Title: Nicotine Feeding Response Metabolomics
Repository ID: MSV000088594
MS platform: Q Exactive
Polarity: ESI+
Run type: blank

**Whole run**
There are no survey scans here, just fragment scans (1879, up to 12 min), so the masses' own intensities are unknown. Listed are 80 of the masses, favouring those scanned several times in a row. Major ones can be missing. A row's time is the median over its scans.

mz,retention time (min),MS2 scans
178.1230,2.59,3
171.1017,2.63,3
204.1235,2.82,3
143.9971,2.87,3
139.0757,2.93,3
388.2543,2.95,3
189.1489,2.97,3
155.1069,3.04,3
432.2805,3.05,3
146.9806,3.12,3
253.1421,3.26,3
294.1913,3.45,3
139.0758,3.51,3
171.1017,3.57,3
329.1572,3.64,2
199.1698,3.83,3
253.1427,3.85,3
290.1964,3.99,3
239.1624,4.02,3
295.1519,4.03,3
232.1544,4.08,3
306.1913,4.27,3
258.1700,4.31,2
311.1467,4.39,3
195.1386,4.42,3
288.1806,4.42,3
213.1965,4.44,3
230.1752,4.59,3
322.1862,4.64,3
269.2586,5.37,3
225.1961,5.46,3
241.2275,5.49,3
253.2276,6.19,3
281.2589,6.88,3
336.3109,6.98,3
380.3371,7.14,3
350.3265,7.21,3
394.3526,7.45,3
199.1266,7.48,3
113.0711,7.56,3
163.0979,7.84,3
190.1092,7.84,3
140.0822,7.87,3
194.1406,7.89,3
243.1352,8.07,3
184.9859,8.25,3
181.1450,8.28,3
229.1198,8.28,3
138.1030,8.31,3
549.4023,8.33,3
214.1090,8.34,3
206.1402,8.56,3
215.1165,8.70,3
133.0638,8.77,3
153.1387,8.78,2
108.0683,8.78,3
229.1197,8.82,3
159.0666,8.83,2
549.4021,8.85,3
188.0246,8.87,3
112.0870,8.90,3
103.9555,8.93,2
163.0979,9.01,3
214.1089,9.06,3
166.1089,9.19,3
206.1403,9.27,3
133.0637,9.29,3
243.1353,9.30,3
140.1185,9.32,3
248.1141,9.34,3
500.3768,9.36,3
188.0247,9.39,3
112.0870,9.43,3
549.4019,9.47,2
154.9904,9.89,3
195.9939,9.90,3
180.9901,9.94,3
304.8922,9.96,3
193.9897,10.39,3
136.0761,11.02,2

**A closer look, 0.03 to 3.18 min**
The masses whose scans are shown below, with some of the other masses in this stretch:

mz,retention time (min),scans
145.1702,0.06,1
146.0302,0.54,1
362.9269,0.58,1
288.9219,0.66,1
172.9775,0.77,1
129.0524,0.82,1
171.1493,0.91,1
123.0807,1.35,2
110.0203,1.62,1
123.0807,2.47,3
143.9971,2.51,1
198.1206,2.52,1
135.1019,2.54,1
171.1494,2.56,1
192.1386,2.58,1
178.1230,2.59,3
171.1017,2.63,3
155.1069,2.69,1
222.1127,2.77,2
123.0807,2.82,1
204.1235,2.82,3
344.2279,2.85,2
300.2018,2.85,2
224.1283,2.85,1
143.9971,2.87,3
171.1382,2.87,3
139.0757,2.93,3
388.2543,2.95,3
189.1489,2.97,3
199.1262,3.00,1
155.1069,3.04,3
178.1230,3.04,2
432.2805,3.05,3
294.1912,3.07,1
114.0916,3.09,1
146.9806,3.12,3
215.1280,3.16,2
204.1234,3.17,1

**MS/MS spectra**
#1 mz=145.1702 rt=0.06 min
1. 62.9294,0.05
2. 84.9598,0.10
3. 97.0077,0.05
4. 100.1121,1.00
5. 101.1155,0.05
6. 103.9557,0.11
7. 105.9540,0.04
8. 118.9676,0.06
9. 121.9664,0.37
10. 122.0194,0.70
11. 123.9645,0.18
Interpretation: C8H21N2+; most likely C8H20N2 as [M+H]+. No structure assigned. Much of the strong signal is not assigned to this ion.

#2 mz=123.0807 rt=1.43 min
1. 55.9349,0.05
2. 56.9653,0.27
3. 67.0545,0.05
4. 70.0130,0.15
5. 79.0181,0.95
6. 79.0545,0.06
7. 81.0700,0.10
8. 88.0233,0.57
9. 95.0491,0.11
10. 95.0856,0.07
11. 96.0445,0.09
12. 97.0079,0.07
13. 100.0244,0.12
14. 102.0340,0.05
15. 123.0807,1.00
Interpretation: C8H11O+; most likely C8H10O as [M+H]+. No structure assigned. (p = 0.95).
Annotated peaks:
- 95.0856 = C7H11+ (loss of CO)
- 95.0491 = C6H7O+ (loss of C2H4)
- 81.0700 = C6H9+ (loss of C2H2O)
- 79.0545 = C6H7+ (loss of C2H4O)
- 79.0181 = C5H3O+ (loss of C3H8)
- 67.0545 = C5H7+ (loss of C3H4O)

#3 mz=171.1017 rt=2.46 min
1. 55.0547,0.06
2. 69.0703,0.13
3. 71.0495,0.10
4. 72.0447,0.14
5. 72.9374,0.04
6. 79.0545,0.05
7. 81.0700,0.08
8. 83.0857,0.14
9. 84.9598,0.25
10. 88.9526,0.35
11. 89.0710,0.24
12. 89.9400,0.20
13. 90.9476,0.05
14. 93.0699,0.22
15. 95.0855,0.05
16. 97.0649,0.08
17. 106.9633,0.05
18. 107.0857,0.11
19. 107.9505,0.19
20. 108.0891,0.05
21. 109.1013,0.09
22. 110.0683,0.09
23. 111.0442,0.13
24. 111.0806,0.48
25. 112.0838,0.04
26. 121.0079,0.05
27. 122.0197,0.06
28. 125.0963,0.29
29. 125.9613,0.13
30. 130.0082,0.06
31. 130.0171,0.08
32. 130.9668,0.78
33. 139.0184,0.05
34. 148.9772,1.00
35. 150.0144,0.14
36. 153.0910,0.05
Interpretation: C9H15O3+; most likely C9H14O3 as [M+H]+. No structure assigned. Much of the strong signal is not assigned to this ion.

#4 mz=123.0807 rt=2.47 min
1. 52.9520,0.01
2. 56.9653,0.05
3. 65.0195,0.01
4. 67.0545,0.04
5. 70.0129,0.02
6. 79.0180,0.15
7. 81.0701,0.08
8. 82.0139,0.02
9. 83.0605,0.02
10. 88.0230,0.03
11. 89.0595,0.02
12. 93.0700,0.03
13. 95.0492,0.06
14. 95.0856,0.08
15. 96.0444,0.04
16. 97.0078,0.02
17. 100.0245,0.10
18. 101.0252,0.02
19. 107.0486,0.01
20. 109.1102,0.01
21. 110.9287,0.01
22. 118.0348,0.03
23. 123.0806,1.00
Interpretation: C8H11O+; most likely C8H10O as [M+H]+. No structure assigned. (p = 0.93).
Annotated peaks:
- 107.0486 = C7H7O+ (loss of CH4)
- 95.0856 = C7H11+ (loss of CO)
- 95.0492 = C6H7O+ (loss of C2H4)
- 93.0700 = C7H9+ (loss of CH2O)
- 81.0701 = C6H9+ (loss of C2H2O)
- 79.0180 = C5H3O+ (loss of C3H8)
- 67.0545 = C5H7+ (loss of C3H4O)

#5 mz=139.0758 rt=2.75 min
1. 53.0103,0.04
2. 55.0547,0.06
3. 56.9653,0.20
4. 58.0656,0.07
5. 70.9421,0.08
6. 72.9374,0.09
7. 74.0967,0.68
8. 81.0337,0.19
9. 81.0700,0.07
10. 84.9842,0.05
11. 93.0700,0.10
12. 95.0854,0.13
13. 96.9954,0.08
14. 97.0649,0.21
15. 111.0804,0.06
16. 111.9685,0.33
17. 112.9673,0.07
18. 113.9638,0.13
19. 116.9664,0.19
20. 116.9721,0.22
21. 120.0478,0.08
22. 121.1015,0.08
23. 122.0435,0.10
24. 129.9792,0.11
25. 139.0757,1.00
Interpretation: Ion formula probably C8H11O2+. The call may need more than this one scan. Much of the strong signal is not assigned to this ion.

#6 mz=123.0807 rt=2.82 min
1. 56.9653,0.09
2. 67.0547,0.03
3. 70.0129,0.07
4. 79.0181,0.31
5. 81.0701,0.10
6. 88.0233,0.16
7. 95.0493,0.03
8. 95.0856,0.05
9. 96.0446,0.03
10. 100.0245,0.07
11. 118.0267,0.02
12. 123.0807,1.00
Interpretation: C8H11O+; most likely C8H10O as [M+H]+. No structure assigned. (p = 0.96).
Annotated peaks:
- 95.0856 = C7H11+ (loss of CO)
- 95.0493 = C6H7O+ (loss of C2H4)
- 81.0701 = C6H9+ (loss of C2H2O)
- 79.0181 = C5H3O+ (loss of C3H8)
- 67.0547 = C5H7+ (loss of C3H4O)

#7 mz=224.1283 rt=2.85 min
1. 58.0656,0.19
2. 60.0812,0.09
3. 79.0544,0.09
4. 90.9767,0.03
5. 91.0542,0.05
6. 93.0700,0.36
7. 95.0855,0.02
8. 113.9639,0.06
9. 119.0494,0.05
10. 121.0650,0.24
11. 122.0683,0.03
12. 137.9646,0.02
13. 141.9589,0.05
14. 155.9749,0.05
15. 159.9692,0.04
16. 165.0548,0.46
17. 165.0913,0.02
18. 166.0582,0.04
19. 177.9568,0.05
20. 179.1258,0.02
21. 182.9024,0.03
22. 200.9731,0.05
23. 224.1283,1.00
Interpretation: Composition C12H18NO3+; not identified further. (p = 1.00).
Annotated peaks:
- 224.1283 = C12H18NO3+ (precursor)
- 165.0913 = C10H13O2+ (loss of C2H5NO)
- 165.0548 = C9H9O3+ (loss of C3H9N)
- 121.0650 = C8H9O+
- 119.0494 = C8H7O+
- 95.0855 = C7H11+
- 93.0700 = C7H9+
- 91.0542 = C7H7+
- 79.0544 = C6H7+
- 60.0812 = C3H10N+
- 58.0656 = C3H8N+

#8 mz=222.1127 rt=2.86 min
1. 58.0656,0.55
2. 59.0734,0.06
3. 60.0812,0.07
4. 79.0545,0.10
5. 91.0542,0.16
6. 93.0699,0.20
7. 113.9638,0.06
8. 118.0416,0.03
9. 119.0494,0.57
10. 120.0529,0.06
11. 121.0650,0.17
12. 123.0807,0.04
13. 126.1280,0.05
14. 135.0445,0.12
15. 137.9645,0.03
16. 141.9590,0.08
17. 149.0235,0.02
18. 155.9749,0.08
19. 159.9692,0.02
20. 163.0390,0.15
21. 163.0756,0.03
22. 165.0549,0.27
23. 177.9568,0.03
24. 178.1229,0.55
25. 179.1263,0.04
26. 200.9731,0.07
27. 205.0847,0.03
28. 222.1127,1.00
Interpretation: Composition C12H16NO3+; not identified further. (p = 1.00).
Annotated peaks:
- 222.1127 = C12H16NO3+ (precursor)
- 178.1229 = C11H16NO+ (loss of CO2)
- 165.0549 = C9H9O3+ (loss of C3H7N)
- 163.0756 = C10H11O2+ (loss of C2H5NO)
- 163.0390 = C9H7O3+ (loss of C3H9N)
- 149.0235 = C8H5O3+ (loss of C4H11N)
- 135.0445 = C8H7O2+ (loss of C4H9NO)
- 121.0650 = C8H9O+
- 119.0494 = C8H7O+
- 93.0699 = C7H9+
- 91.0542 = C7H7+
- 79.0545 = C6H7+
- 60.0812 = C3H10N+
- 58.0656 = C3H8N+

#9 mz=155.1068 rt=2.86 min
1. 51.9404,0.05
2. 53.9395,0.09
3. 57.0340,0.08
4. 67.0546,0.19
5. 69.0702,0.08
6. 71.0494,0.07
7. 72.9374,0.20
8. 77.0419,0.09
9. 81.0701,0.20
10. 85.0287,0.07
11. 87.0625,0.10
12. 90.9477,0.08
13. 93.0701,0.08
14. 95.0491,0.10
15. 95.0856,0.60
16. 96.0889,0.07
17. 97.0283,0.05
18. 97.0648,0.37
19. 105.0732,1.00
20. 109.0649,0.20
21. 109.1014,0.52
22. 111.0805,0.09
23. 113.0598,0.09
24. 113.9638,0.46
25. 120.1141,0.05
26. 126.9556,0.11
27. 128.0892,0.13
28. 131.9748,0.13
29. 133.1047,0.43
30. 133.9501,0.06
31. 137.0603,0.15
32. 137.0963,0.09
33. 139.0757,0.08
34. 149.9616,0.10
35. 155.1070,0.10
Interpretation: C9H15O2+; most likely C9H14O2 as [M+H]+. No structure assigned. Much of the strong signal is not assigned to this ion.

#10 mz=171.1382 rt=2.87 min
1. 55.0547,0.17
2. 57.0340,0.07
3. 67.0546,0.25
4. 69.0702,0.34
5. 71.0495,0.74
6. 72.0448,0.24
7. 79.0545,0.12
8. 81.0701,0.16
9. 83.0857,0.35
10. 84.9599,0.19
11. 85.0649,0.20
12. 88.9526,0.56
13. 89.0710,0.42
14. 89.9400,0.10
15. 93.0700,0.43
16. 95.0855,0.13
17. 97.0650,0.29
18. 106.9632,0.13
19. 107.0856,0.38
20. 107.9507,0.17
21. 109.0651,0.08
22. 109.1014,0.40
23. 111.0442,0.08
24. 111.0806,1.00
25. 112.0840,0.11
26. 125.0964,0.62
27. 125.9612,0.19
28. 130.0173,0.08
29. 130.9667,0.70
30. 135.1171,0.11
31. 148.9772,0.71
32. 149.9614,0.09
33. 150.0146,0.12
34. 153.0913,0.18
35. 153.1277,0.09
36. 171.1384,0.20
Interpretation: C10H19O2+; most likely C10H18O2 as [M+H]+. No structure assigned. (p = 0.93).
Annotated peaks:
- 171.1384 = C10H19O2+ (precursor)
- 153.1277 = C10H17O+ (loss of H2O)
- 135.1171 = C10H15+ (loss of 2 H2O)
- 125.0964 = C8H13O+ (loss of C2H6O)
- 111.0806 = C7H11O+ (loss of C3H8O)
- 109.1014 = C8H13+ (loss of C2H6O2)
- 109.0651 = C7H9O+
- 107.0856 = C8H11+
- 97.0650 = C6H9O+ (loss of C4H10O)
- 95.0855 = C7H11+ (loss of C3H8O2)
- 93.0700 = C7H9+
- 85.0649 = C5H9O+ (loss of C5H10O)
- 83.0857 = C6H11+ (loss of C4H8O2)
- 81.0701 = C6H9+ (loss of C4H10O2)
- 79.0545 = C6H7+
- 71.0495 = C4H7O+
- 69.0702 = C5H9+
- 67.0546 = C5H7+
- 57.0340 = C3H5O+
- 55.0547 = C4H7+

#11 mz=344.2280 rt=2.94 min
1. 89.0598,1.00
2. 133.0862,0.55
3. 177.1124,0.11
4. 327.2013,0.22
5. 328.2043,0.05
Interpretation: Best structure, with high confidence: heptaethylene glycol, OCCOCCOCCOCCOCCOCCOCCO (C14H30O8, [M+NH4]+). (p = 0.96). Likely class: Organooxygen compounds.
Possible structures for C14H30O8 [M+NH4]+ (probability):
- heptaethylene glycol, OCCOCCOCCOCCOCCOCCOCCO (96%)
- none of these (4%)
Annotated peaks:
- 327.2013 = C14H31O8+ (loss of NH3)
- 177.1124 = C8H17O4+ (*CCOCCOCCOCCO)
- 133.0862 = C6H13O3+ (*CCOCCOCCO)
- 89.0598 = C4H9O2+ (*CCOCCO)

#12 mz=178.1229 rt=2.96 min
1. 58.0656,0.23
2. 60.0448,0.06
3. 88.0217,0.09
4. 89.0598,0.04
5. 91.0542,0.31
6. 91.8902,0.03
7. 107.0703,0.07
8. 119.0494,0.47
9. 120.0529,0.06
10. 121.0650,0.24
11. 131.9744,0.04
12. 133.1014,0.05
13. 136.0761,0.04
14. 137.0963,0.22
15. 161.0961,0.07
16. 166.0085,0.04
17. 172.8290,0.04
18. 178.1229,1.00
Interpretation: Composition C11H16NO+; not identified further. (p = 0.98).
Annotated peaks:
- 178.1229 = C11H16NO+ (precursor)
- 161.0961 = C11H13O+ (loss of NH3)
- 137.0963 = C9H13O+ (loss of C2H3N)
- 136.0761 = C8H10NO+ (loss of C3H6)
- 133.1014 = C10H13+ (loss of CH3NO)
- 121.0650 = C8H9O+ (loss of C3H7N)
- 119.0494 = C8H7O+ (loss of C3H9N)
- 91.0542 = C7H7+ (loss of C4H9NO)
- 60.0448 = C2H6NO+
- 58.0656 = C3H8N+

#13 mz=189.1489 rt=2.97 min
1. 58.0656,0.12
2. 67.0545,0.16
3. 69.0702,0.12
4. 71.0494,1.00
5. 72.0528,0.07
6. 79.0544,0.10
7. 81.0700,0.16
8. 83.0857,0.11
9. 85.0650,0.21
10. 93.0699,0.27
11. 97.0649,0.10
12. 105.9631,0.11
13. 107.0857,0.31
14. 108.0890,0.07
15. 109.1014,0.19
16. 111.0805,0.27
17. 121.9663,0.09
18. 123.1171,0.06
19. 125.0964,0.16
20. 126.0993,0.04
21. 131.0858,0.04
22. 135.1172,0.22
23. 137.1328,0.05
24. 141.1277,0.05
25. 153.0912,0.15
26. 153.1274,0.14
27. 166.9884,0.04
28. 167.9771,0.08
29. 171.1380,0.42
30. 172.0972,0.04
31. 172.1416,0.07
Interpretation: C10H21O3+; most likely C10H20O3 as [M+H]+. No structure assigned. (p = 0.96).
Possible structures for C10H20O3 [M+H]+ (probability):
- 10-Hydroxydecanoic acid, O=C(O)CCCCCCCCCO (6%)
- 2,6-Dimethyl-7-octene-2,3,6-triol, C=CC(C)(O)CCC(O)C(C)(C)O (4%)
- none of these (90%)
Annotated peaks:
- 171.1380 = C10H19O2+ (loss of H2O)
- 153.1274 = C10H17O+ (loss of 2 H2O)
- 141.1277 = C9H17O+ (loss of CH4O2)
- 135.1172 = C10H15+ (loss of 3 H2O)
- 125.0964 = C8H13O+
- 123.1171 = C9H15+
- 111.0805 = C7H11O+
- 109.1014 = C8H13+
- 107.0857 = C8H11+
- 97.0649 = C6H9O+
- 93.0699 = C7H9+
- 85.0650 = C5H9O+
- 83.0857 = C6H11+
- 81.0700 = C6H9+
- 79.0544 = C6H7+
- 71.0494 = C4H7O+
- 69.0702 = C5H9+
- 67.0545 = C5H7+

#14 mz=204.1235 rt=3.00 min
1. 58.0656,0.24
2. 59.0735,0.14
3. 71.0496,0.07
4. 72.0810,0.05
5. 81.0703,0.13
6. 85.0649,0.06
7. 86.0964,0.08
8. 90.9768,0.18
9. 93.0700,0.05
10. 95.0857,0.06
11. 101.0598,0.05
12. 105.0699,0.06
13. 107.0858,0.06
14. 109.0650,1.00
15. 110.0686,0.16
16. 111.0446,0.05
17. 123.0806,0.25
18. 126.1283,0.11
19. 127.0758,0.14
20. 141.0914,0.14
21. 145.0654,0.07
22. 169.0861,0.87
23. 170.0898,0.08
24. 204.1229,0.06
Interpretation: Composition C9H18NO4+; not identified further. (p = 1.00).
Annotated peaks:
- 204.1229 = C9H18NO4+ (precursor)
- 169.0861 = C9H13O3+ (loss of H2O + NH3)
- 141.0914 = C8H13O2+ (loss of CH5NO2)
- 127.0758 = C7H11O2+ (loss of C2H7NO2)
- 111.0446 = C6H7O2+
- 109.0650 = C7H9O+
- 107.0858 = C8H11+
- 105.0699 = C8H9+
- 101.0598 = C5H9O2+
- 95.0857 = C7H11+
- 93.0700 = C7H9+
- 85.0649 = C5H9O+
- 81.0703 = C6H9+
- 71.0496 = C4H7O+

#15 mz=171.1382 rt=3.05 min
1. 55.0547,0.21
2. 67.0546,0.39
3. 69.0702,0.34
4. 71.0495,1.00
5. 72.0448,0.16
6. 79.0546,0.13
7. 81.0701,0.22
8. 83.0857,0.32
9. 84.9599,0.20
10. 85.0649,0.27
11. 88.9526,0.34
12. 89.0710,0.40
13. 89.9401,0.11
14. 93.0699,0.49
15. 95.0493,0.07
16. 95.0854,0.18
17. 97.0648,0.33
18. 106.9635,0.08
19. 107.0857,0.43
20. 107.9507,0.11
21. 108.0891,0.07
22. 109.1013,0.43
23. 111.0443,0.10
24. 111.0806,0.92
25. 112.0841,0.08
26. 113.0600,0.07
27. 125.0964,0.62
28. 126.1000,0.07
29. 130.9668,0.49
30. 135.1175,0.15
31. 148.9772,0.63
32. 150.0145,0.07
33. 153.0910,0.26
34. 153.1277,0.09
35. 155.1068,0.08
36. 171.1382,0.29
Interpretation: C10H19O2+; most likely C10H18O2 as [M+H]+. No structure assigned. (p = 0.92).
Annotated peaks:
- 171.1382 = C10H19O2+ (precursor)
- 155.1068 = C9H15O2+ (loss of CH4)
- 153.1277 = C10H17O+ (loss of H2O)
- 135.1175 = C10H15+ (loss of 2 H2O)
- 125.0964 = C8H13O+ (loss of C2H6O)
- 113.0600 = C6H9O2+ (loss of C4H10)
- 111.0806 = C7H11O+ (loss of C3H8O)
- 109.1013 = C8H13+ (loss of C2H6O2)
- 107.0857 = C8H11+
- 97.0648 = C6H9O+ (loss of C4H10O)
- 95.0854 = C7H11+ (loss of C3H8O2)
- 93.0699 = C7H9+
- 85.0649 = C5H9O+ (loss of C5H10O)
- 83.0857 = C6H11+ (loss of C4H8O2)
- 81.0701 = C6H9+ (loss of C4H10O2)
- 79.0546 = C6H7+
- 71.0495 = C4H7O+
- 69.0702 = C5H9+
- 67.0546 = C5H7+
- 55.0547 = C4H7+

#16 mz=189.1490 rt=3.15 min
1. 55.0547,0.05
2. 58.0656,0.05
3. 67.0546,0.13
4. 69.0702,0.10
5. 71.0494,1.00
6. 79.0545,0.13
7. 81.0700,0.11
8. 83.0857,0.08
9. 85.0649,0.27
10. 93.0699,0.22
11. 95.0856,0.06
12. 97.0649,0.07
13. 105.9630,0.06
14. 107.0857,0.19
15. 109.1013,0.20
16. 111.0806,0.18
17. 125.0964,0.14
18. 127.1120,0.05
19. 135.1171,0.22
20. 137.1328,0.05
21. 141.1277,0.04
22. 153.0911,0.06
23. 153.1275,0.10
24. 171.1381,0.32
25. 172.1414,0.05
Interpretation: C10H21O3+; most likely C10H20O3 as [M+H]+. No structure assigned. (p = 0.96).
Possible structures for C10H20O3 [M+H]+ (probability):
- 10-Hydroxydecanoic acid, O=C(O)CCCCCCCCCO (6%)
- 2,6-Dimethyl-7-octene-2,3,6-triol, C=CC(C)(O)CCC(O)C(C)(C)O (4%)
- none of these (90%)
Annotated peaks:
- 171.1381 = C10H19O2+ (loss of H2O)
- 153.1275 = C10H17O+ (loss of 2 H2O)
- 141.1277 = C9H17O+ (loss of CH4O2)
- 135.1171 = C10H15+ (loss of 3 H2O)
- 127.1120 = C8H15O+ (loss of C2H6O2)
- 125.0964 = C8H13O+
- 111.0806 = C7H11O+
- 109.1013 = C8H13+
- 107.0857 = C8H11+
- 97.0649 = C6H9O+
- 95.0856 = C7H11+
- 93.0699 = C7H9+
- 85.0649 = C5H9O+
- 83.0857 = C6H11+
- 81.0700 = C6H9+
- 79.0545 = C6H7+
- 71.0494 = C4H7O+
- 69.0702 = C5H9+
- 67.0546 = C5H7+
- 55.0547 = C4H7+

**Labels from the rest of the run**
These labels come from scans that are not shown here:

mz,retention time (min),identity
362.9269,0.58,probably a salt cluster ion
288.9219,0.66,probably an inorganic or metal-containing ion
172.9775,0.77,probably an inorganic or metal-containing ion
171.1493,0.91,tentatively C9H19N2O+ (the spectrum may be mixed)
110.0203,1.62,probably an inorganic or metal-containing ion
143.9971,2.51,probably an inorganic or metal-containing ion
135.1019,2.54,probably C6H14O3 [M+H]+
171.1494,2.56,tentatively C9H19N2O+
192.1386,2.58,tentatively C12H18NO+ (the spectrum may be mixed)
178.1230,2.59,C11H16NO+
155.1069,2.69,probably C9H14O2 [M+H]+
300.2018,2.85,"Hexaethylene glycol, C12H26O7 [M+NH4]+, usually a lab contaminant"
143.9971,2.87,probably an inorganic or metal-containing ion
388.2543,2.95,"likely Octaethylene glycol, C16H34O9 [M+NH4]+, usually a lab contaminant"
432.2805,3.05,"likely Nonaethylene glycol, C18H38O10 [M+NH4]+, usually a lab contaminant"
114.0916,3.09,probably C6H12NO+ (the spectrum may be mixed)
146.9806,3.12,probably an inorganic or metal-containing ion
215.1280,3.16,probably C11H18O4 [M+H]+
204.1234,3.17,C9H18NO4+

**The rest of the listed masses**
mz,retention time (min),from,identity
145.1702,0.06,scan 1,probably C8H20N2 [M+H]+ (the spectrum may be mixed)
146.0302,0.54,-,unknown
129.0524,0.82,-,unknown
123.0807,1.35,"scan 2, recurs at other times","probably C8H10O [M+H]+ (perhaps background, or a peak's tail)"
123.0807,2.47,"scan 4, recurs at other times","probably C8H10O [M+H]+ (perhaps background, or a peak's tail)"
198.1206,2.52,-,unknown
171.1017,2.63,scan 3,probably C9H14O3 [M+H]+ (the spectrum may be mixed)
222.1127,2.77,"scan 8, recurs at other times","C12H16NO3+ (perhaps background, or a peak's tail)"
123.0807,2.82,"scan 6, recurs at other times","probably C8H10O [M+H]+ (perhaps background, or a peak's tail)"
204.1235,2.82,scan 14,C9H18NO4+
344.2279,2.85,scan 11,"heptaethylene glycol, C14H30O8 [M+NH4]+, usually a lab contaminant"
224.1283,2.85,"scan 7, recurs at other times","C12H18NO3+ (perhaps background, or a peak's tail)"
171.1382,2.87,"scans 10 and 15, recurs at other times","probably C10H18O2 [M+H]+ (perhaps background, or a peak's tail)"
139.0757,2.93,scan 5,tentatively C8H11O2+ (the spectrum may be mixed)
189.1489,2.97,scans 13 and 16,probably C10H20O3 [M+H]+
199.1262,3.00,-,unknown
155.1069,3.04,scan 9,probably C9H14O2 [M+H]+ (the spectrum may be mixed)
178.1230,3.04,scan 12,C11H16NO+
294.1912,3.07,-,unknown